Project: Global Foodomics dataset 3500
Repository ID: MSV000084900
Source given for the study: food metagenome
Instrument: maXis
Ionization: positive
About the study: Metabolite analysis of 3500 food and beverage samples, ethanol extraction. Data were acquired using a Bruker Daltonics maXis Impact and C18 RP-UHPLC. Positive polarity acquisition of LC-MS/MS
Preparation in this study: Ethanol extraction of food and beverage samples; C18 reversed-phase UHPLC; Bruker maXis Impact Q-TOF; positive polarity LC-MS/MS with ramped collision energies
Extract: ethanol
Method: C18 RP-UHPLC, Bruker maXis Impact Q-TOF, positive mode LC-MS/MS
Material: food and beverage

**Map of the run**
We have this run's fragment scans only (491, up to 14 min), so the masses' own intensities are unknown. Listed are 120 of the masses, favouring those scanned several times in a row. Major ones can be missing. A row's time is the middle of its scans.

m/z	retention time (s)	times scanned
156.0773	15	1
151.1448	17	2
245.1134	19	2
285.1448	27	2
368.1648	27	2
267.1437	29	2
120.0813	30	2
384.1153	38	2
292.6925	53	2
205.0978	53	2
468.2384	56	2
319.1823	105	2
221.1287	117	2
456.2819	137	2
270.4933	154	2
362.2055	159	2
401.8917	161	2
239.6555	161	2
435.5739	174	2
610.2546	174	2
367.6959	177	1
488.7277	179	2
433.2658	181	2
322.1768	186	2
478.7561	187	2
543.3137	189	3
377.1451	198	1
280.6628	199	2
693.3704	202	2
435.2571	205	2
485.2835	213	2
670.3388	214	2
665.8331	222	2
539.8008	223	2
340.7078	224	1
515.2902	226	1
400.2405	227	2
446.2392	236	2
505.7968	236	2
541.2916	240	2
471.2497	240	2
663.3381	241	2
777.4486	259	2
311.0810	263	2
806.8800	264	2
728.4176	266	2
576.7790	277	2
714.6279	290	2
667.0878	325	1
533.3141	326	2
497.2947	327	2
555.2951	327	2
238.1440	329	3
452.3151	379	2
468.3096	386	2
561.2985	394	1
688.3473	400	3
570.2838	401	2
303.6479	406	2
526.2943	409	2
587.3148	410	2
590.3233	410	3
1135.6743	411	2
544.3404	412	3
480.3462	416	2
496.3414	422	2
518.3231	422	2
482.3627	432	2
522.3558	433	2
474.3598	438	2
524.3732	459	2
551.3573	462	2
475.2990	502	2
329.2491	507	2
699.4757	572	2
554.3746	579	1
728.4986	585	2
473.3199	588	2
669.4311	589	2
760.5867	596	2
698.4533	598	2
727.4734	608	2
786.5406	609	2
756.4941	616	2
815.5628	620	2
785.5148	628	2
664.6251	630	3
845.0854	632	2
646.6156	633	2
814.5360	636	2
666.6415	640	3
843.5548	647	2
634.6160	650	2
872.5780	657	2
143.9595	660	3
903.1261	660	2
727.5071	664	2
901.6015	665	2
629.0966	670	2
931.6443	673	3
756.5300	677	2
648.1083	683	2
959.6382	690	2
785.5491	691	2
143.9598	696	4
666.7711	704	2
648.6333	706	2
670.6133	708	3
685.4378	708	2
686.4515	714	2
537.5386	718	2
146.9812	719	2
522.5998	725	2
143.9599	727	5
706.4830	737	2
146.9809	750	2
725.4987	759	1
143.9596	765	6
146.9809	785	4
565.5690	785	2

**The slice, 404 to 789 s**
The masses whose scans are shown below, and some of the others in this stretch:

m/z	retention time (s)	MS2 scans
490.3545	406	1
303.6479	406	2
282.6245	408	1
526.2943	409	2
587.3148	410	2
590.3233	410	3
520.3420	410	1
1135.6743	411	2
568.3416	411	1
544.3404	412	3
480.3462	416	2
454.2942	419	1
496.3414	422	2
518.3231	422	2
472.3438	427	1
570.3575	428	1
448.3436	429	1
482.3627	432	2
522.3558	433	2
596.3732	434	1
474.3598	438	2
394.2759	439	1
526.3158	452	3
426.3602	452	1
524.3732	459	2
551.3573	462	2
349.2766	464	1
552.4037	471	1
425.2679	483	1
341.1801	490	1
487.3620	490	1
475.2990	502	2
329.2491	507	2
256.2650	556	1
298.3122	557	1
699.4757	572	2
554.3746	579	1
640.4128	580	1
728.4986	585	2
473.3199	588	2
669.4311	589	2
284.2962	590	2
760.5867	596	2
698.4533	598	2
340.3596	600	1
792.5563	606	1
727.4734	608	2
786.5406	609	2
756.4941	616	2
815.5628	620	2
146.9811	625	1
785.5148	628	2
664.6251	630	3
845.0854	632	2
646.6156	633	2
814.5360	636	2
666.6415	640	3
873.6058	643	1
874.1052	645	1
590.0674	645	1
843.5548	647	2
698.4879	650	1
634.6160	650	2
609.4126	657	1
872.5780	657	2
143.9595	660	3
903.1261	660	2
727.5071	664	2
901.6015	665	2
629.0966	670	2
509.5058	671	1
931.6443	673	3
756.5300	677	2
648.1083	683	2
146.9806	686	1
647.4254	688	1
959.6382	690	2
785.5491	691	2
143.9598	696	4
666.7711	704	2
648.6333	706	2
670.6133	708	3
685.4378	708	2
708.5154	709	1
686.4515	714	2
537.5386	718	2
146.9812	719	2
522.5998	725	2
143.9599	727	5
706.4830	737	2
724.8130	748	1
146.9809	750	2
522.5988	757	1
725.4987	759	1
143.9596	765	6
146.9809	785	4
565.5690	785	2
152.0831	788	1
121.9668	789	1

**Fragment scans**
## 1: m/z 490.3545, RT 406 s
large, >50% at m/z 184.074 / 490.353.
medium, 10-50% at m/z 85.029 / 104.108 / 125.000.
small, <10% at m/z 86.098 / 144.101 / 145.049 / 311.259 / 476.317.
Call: Fragments with one fitting formula: 104.108 C5H14NO+, 86.098 C5H12N+, 85.029 C4H5O2+. Often a marker: 104.108 (choline); isomers are possible.

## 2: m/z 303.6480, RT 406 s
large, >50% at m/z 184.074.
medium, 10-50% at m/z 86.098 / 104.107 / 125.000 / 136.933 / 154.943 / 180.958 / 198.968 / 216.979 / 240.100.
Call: Fragments with one fitting formula: 86.098 C5H12N+.

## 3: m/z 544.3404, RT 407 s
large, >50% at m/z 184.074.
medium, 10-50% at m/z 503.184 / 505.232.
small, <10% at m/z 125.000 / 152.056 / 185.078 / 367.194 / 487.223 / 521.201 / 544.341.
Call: Level 3: LPC 20:4 | C28H50NO7P | [M+H]+. The chain is known only by its carbons and double bonds.
Assigned peaks:
  184.074 C5H15NO4P+
  544.341 C28H51NO7P+ precursor

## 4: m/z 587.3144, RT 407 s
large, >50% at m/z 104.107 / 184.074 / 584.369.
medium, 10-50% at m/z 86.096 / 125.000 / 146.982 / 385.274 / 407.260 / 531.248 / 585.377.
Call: Ion formula probably C28H48N2O9P+. Another ion of the same compound would help confirm this. (p = 0.67).
Assigned peaks:
  86.096 C5H12N+
  104.107 C5H14NO+
  125.000 C2H6O4P+
  184.074 C5H15NO4P+
  531.248 C24H40N2O9P+

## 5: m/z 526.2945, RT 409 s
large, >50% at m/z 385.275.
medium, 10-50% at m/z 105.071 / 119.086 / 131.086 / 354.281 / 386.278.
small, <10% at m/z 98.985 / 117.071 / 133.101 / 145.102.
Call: LPE 22:6, C27H44NO7P, [M+H]+; lysophosphatidylethanolamine by its class-specific fragments. Double-bond position and branching are not determined.
Assigned peaks:
  98.985 H4O4P+
  105.071 C8H9+
  117.071 C9H9+
  119.086 C9H11+
  131.086 C10H11+
  133.101 C10H13+
  145.102 C11H13+
  385.275 C25H37O3+

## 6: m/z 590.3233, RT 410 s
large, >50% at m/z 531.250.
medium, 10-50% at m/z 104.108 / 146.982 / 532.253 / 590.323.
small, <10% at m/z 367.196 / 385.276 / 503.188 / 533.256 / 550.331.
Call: A weak lead: LPC 22:6, C30H50NO7P, [M+Na]+. (p = 0.62).
Assigned peaks:
  104.108 C5H14NO+
  146.982 C2H5NaO4P+
  531.250 C27H41NaO7P+
  590.323 C30H50NNaO7P+ precursor

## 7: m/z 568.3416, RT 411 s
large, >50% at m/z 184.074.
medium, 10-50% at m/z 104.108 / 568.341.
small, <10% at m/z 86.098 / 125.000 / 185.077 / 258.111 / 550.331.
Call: Appears at about the same time as scan 6, and the two masses fit one molecule, C30H50NO7P, as [M+Na]+ there and [M+H]+ here. LPC 22:6, C30H50NO7P, [M+H]+; lysophosphatidylcholine by its class-specific fragments.
Assigned peaks:
  86.098 C5H12N+
  104.108 C5H14NO+
  125.000 C2H6O4P+
  184.074 C5H15NO4P+
  550.331 C30H49NO6P+
  568.341 C30H51NO7P+ precursor

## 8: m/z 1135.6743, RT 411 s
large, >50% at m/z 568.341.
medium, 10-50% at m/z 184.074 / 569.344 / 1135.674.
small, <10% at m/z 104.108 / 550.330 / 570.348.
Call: Comes out with scan 7, and the two masses fit one molecule, C30H50NO7P, as [M+H]+ there and [2M+H]+ here. So this ion is probably C60H101N2O14P2+.

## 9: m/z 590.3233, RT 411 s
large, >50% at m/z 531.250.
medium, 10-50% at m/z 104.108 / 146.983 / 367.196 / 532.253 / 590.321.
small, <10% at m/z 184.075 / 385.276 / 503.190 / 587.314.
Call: Appears at about the same time as scan 7, and the two masses fit one molecule, C30H50NO7P, as [M+H]+ there and [M+Na]+ here. A weak lead: LPC 22:6, C30H50NO7P, [M+Na]+. (p = 0.61).
Assigned peaks:
  104.108 C5H14NO+
  146.983 C2H5NaO4P+
  531.250 C27H41NaO7P+

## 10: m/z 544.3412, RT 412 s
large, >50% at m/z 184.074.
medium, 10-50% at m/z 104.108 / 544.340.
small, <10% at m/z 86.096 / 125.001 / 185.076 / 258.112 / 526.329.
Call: Fragments are those of a lysophosphatidylcholine. Mass fits LPC 20:4, C28H50NO7P, as [M+H]+.
Assigned peaks:
  104.108 C5H14NO+
  125.001 C2H6O4P+
  184.074 C5H15NO4P+
  526.329 C28H49NO6P+
  544.340 C28H51NO7P+ precursor

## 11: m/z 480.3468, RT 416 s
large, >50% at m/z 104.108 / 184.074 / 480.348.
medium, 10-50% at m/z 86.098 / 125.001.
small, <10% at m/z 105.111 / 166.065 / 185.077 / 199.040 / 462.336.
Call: Ion formula C24H51NO6P+; adduct and structure open. (p = 1.00). Class: Glycerophospholipids.
Assigned peaks:
  86.098 C5H12N+
  104.108 C5H14NO+
  125.001 C2H6O4P+
  184.074 C5H15NO4P+
  480.348 C24H51NO6P+ precursor

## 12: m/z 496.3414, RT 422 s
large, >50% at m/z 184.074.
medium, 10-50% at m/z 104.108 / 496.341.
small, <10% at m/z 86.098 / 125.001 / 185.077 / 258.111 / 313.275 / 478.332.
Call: lysophosphatidylcholine; LPC 16:0; C24H50NO7P; [M+H]+. The spectrum gives chain length, not branching or attachment site.
Assigned peaks:
  86.098 C5H12N+
  104.108 C5H14NO+
  125.001 C2H6O4P+
  184.074 C5H15NO4P+
  313.275 C19H37O3+
  478.332 C24H49NO6P+
  496.341 C24H51NO7P+ precursor

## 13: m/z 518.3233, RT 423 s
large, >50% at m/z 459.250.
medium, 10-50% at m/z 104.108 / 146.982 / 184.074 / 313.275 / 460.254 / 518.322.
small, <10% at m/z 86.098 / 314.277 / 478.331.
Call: Elutes with scan 12, and together they fit one molecule, C24H50NO7P, as [M+H]+ there and [M+Na]+ here. [M+Na]+ of C24H50NO7P. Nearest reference: LPC 16:0; the fit is partial.
Assigned peaks:
  86.098 C5H12N+
  104.108 C5H14NO+
  146.982 C2H5NaO4P+
  313.275 C19H37O3+
  459.250 C21H41NaO7P+

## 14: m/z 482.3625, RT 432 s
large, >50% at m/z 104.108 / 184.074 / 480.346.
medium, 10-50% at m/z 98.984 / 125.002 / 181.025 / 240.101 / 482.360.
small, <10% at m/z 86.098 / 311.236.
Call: Probably LPC O-16:0, C24H52NO6P, as [M+H]+. (p = 0.72).
Assigned peaks:
  86.098 C5H12N+
  98.984 H4O4P+
  104.108 C5H14NO+
  184.074 C5H15NO4P+
  240.101 C8H19NO5P+
  311.236 C15H36O4P+
  482.360 C24H53NO6P+ precursor

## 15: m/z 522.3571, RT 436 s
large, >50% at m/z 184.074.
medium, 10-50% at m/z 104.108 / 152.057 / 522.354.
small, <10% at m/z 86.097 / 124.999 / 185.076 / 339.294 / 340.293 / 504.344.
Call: Lipid: LPC 18:1 (C26H52NO7P, [M+H]+).
Assigned peaks:
  86.097 C5H12N+
  104.108 C5H14NO+
  124.999 C2H6O4P+
  184.074 C5H15NO4P+
  504.344 C26H51NO6P+
  522.354 C26H53NO7P+ precursor

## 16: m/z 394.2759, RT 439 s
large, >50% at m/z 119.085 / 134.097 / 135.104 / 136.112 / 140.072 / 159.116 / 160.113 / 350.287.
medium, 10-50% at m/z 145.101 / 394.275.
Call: Candidate ion formulas, none certain: C26H36NO2+, score 0.70. Top candidate: [M+H]+ of C26H35NO2. Assuming C26H36NO2+: peaks explained: 350.287 C25H36N+, 160.113 C11H14N+, 145.101 C11H13+, 140.072 C7H10NO2+, 136.112 C9H14N+, 134.097 C9H12N+, 119.085 C9H11+. Neutral losses: CO2 to 350.287.

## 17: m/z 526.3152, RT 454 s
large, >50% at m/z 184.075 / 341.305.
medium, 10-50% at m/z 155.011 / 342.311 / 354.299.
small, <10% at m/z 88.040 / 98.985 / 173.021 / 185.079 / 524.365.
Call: A weak lead: LPS 18:0, C24H48NO9P, [M+H]+. (p = 0.57).
Assigned peaks:
  88.040 C3H6NO2+
  98.985 H4O4P+
  155.011 C3H8O5P+
  173.021 C3H10O6P+
  184.075 C5H15NO4P+
  341.305 C21H41O3+

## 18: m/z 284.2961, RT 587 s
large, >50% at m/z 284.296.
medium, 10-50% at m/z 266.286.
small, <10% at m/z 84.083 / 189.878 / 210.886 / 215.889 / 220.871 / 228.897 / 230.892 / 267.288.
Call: Ion formula C18H38NO+; adduct and structure open.

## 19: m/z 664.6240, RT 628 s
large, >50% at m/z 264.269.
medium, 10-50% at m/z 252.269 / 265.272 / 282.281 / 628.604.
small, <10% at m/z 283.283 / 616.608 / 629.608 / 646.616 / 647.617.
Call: A weak lead: Cer 42:2;O3, C42H81NO4, [M+H]+. (p = 0.59).
Assigned peaks:
  252.269 C17H34N+
  264.269 C18H34N+
  282.281 C18H36NO+
  616.608 C41H78NO2+
  628.604 C42H78NO2+
  646.616 C42H80NO3+

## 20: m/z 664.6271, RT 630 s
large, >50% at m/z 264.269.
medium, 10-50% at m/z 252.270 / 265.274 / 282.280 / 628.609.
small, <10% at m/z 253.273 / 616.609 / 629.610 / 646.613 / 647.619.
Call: A weak lead: Cer 42:2;O3, C42H81NO4, [M+H]+. This scan alone may not settle the call. (p = 0.55).
Assigned peaks:
  252.270 C17H34N+
  264.269 C18H34N+
  282.280 C18H36NO+
  616.609 C41H78NO2+
  628.609 C42H78NO2+
  646.613 C42H80NO3+

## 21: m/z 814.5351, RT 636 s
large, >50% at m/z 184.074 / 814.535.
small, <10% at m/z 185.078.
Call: Ion formula C47H77NO8P+; adduct and structure open. (p = 0.93). Class: Glycerophospholipids. This scan alone may not settle the call.
Assigned peaks:
  184.074 C5H15NO4P+
  814.535 C47H77NO8P+ precursor

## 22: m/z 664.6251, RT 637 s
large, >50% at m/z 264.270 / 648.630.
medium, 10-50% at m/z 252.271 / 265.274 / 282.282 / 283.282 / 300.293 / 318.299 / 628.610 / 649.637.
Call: A weak lead: Cer 42:2;O3, C42H81NO4, [M+H]+. (p = 0.56).
Assigned peaks:
  252.271 C17H34N+
  264.270 C18H34N+
  282.282 C18H36NO+
  300.293 C18H38NO2+
  628.610 C42H78NO2+

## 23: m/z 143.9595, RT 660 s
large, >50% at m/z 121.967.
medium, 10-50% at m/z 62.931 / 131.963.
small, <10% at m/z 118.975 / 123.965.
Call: Likely inorganic or metal-containing ion. This scan alone may not settle the call. (p = 0.78)

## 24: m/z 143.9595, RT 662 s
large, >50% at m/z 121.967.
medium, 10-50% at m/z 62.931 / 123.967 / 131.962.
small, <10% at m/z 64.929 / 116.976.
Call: Likely inorganic or metal-containing ion. (p = 0.80)

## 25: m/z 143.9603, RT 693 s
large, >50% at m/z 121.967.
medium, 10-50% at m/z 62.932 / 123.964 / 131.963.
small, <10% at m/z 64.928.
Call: Likely inorganic or metal-containing ion. (p = 0.80)

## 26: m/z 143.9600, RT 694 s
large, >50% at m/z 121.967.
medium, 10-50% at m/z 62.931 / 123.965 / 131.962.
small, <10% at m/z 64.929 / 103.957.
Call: Likely inorganic or metal-containing ion. (p = 0.80)

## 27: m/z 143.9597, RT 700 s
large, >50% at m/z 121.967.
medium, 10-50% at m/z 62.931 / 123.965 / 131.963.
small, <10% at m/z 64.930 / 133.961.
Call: Likely inorganic or metal-containing ion. (p = 0.80)

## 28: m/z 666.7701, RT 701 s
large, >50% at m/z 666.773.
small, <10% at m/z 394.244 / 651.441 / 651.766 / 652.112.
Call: Likely inorganic or metal-containing ion. This scan alone may not settle the call. (p = 0.76)

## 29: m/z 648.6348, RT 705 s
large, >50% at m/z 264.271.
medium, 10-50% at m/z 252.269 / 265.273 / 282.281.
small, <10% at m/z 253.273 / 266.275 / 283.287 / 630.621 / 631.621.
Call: A weak lead: Cer 42:2;O2, C42H81NO3, [M+H]+. (p = 0.61).
Assigned peaks:
  252.269 C17H34N+
  264.271 C18H34N+
  282.281 C18H36NO+
  630.621 C42H80NO2+

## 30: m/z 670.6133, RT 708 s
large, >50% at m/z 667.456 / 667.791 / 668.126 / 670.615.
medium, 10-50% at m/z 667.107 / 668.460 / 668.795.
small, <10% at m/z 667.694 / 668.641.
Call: Comes out with scan 29, and the two masses fit one molecule, C42H81NO3, as [M+H]+ there and [M+Na]+ here. That would make the ion C42H81NNaO3+.

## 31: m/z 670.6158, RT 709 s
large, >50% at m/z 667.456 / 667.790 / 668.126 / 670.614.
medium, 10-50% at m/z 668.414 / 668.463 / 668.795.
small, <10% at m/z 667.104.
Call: Elutes with scan 29, and together they fit one molecule, C42H81NO3, as [M+H]+ there and [M+Na]+ here. That would make the ion C42H81NNaO3+.

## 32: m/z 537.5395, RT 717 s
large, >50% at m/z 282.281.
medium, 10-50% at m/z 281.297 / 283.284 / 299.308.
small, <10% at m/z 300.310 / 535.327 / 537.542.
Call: [M+H]+ of C34H68N2O2; a weak lead is N-[2-(hexadecanoylamino)ethyl]hexadecanamide, CCCCCCCCCCCCCCCC(=O)NCCNC(=O)CCCCCCCCCCCCCCC or something close to it. (p = 0.68). Class: Fatty Acyls.
Assigned peaks:
  281.297 C18H37N2+
  282.281 C18H36NO+
  299.308 C18H39N2O+
  537.542 C34H69N2O2+ precursor

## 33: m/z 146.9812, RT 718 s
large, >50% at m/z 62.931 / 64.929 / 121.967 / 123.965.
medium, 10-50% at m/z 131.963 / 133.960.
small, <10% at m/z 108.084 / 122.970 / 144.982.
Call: Likely inorganic or metal-containing ion. (p = 0.80)

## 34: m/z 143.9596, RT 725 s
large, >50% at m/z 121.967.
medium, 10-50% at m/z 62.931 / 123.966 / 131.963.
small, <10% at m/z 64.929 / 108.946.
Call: Likely inorganic or metal-containing ion. (p = 0.80)

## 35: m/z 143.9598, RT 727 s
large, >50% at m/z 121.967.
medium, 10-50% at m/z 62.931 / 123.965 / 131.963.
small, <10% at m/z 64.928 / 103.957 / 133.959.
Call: Likely inorganic or metal-containing ion. (p = 0.80)

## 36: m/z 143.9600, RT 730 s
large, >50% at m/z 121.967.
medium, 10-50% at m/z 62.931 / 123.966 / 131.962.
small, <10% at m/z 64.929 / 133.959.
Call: Likely inorganic or metal-containing ion. (p = 0.80)

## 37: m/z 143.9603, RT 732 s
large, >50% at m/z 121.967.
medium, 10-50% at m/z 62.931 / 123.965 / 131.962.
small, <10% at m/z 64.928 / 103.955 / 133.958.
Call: Likely inorganic or metal-containing ion. (p = 0.80)

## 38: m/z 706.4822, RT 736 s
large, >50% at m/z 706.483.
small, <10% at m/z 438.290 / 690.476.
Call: Ion formula probably C40H69NO7P+. This scan alone may not settle the call.

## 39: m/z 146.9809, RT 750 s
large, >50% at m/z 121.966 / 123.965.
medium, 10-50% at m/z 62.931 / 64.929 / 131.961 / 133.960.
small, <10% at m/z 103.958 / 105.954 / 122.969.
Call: Likely inorganic or metal-containing ion. (p = 0.80)

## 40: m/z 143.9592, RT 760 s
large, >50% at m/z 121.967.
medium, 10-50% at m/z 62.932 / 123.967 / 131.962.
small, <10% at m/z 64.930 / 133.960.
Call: Likely inorganic or metal-containing ion. (p = 0.80)

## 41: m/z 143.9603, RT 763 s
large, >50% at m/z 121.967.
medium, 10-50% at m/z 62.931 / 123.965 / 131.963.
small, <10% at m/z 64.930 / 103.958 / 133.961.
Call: Likely inorganic or metal-containing ion. (p = 0.80)

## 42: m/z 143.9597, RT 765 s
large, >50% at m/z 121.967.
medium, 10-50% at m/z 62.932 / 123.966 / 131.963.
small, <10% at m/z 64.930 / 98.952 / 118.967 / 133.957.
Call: Likely inorganic or metal-containing ion. (p = 0.80)

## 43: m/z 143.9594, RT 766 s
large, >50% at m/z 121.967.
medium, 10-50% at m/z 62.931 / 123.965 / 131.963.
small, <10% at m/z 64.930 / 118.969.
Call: Likely inorganic or metal-containing ion. (p = 0.80)

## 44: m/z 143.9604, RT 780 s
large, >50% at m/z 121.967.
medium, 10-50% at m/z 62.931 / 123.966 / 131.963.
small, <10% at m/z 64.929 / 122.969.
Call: Likely inorganic or metal-containing ion. (p = 0.80)

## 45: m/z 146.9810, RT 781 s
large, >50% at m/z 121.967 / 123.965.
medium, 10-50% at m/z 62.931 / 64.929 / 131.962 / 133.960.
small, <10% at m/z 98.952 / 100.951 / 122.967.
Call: Likely inorganic or metal-containing ion. (p = 0.80)

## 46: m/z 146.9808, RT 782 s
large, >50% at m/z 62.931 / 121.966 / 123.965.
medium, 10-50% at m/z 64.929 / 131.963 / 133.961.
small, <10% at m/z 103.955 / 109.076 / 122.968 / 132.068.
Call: Likely inorganic or metal-containing ion. (p = 0.80)

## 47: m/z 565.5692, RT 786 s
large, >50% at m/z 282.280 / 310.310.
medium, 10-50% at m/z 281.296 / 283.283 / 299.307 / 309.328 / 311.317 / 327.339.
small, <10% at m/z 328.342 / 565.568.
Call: [M+H]+ of C36H72N2O2; a weak lead is N-[2-(hexadecanoylamino)ethyl]octadecanamide, CCCCCCCCCCCCCCCCCC(=O)NCCNC(=O)CCCCCCCCCCCCCCC or something close to it. (p = 0.56).
Assigned peaks:
  281.296 C18H37N2+
  282.280 C18H36NO+
  299.307 C18H39N2O+
  309.328 C20H41N2+
  310.310 C20H40NO+
  327.339 C20H43N2O+
  565.568 C36H73N2O2+ precursor

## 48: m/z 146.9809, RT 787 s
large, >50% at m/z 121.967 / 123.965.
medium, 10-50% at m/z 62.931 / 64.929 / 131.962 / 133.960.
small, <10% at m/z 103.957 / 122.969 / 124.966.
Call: Likely inorganic or metal-containing ion. (p = 0.80)

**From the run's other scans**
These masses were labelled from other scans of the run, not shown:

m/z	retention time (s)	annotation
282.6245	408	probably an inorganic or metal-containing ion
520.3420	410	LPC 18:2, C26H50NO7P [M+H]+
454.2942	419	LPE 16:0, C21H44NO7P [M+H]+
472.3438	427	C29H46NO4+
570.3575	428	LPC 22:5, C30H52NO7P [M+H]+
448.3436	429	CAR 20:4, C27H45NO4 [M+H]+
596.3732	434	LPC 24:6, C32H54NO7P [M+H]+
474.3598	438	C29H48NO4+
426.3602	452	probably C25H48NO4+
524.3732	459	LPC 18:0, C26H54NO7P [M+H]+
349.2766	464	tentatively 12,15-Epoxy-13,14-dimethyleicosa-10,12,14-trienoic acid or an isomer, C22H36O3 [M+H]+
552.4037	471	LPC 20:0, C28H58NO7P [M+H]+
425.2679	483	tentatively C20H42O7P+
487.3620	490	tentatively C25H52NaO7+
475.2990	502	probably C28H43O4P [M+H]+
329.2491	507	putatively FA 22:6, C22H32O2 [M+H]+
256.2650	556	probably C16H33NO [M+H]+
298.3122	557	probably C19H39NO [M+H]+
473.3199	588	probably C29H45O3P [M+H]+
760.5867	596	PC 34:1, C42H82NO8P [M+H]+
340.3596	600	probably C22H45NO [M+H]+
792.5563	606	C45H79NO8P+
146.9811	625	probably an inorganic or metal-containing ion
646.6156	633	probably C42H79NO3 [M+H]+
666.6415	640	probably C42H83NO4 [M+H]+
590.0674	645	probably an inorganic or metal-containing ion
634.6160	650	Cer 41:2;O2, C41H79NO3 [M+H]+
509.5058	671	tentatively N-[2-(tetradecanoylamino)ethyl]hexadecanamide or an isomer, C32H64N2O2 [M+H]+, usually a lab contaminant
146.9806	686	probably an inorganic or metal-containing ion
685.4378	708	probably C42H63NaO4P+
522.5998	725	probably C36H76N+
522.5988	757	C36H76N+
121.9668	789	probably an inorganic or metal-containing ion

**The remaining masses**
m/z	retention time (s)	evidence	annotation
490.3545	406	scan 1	unknown
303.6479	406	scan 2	unknown
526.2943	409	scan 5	LPE 22:6, C27H44NO7P [M+H]+
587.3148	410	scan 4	tentatively C28H48N2O9P+
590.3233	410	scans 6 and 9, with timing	probably [M+Na]+ of the molecule that gives 568.3416 (LPC 22:6)
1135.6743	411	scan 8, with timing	probably [2M+H]+ of the molecule that gives 568.3416 (LPC 22:6)
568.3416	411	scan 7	LPC 22:6, C30H50NO7P [M+H]+
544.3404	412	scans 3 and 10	LPC 20:4, C28H50NO7P [M+H]+
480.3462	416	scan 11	C24H51NO6P+
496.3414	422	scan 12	LPC 16:0, C24H50NO7P [M+H]+
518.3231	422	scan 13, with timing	probably [M+Na]+ of the molecule that gives 496.3414 (LPC 16:0)
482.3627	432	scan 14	likely LPC O-16:0, C24H52NO6P [M+H]+
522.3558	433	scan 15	LPC 18:1, C26H52NO7P [M+H]+
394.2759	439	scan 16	unknown
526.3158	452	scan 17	tentatively LPS 18:0, C24H48NO9P [M+H]+
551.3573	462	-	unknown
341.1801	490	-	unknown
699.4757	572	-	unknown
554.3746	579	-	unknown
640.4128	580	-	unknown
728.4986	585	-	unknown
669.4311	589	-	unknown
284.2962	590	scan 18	probably C18H38NO+
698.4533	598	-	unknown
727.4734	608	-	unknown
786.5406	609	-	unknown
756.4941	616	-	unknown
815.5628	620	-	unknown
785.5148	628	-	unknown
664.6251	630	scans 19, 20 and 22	tentatively Cer 42:2;O3, C42H81NO4 [M+H]+
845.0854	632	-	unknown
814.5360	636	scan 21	probably C47H77NO8P+
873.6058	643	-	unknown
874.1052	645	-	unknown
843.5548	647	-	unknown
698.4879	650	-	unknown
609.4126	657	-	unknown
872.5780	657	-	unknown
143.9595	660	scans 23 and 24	probably an inorganic or metal-containing ion
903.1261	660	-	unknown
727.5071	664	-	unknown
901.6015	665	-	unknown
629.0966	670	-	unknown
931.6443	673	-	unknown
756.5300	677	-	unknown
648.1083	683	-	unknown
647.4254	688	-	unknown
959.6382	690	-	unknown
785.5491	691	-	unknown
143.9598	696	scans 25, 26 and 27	probably an inorganic or metal-containing ion
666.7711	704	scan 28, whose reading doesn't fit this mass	unknown
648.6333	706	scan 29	tentatively Cer 42:2;O2, C42H81NO3 [M+H]+
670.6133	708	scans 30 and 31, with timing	probably [M+Na]+ of the molecule that gives 648.6333 (tentatively Cer 42:2;O2)
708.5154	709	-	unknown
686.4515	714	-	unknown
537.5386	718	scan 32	tentatively N-[2-(hexadecanoylamino)ethyl]hexadecanamide or an isomer, C34H68N2O2 [M+H]+, usually a lab contaminant
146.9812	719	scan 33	probably an inorganic or metal-containing ion
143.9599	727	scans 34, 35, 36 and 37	probably an inorganic or metal-containing ion
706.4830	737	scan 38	tentatively C40H69NO7P+
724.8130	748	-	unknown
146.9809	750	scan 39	probably an inorganic or metal-containing ion
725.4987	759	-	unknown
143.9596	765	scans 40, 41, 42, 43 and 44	probably an inorganic or metal-containing ion
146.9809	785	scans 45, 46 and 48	probably an inorganic or metal-containing ion
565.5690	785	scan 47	tentatively N-[2-(hexadecanoylamino)ethyl]octadecanamide or an isomer, C36H72N2O2 [M+H]+, usually a lab contaminant
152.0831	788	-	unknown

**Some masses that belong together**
- At 411 s, 3 masses probably come from one molecule, LPC 22:6 (C30H50NO7P): 568.3416 [M+H]+, 590.3233 [M+Na]+ and 1135.6743 [2M+H]+.
- At 422 s, 2 masses probably come from one molecule, LPC 16:0 (C24H50NO7P): 496.3414 [M+H]+ and 518.3231 [M+Na]+.
- At 706 s, 2 masses probably come from one molecule, tentatively Cer 42:2;O2 (C42H81NO3): 648.6333 [M+H]+ and 670.6133 [M+Na]+.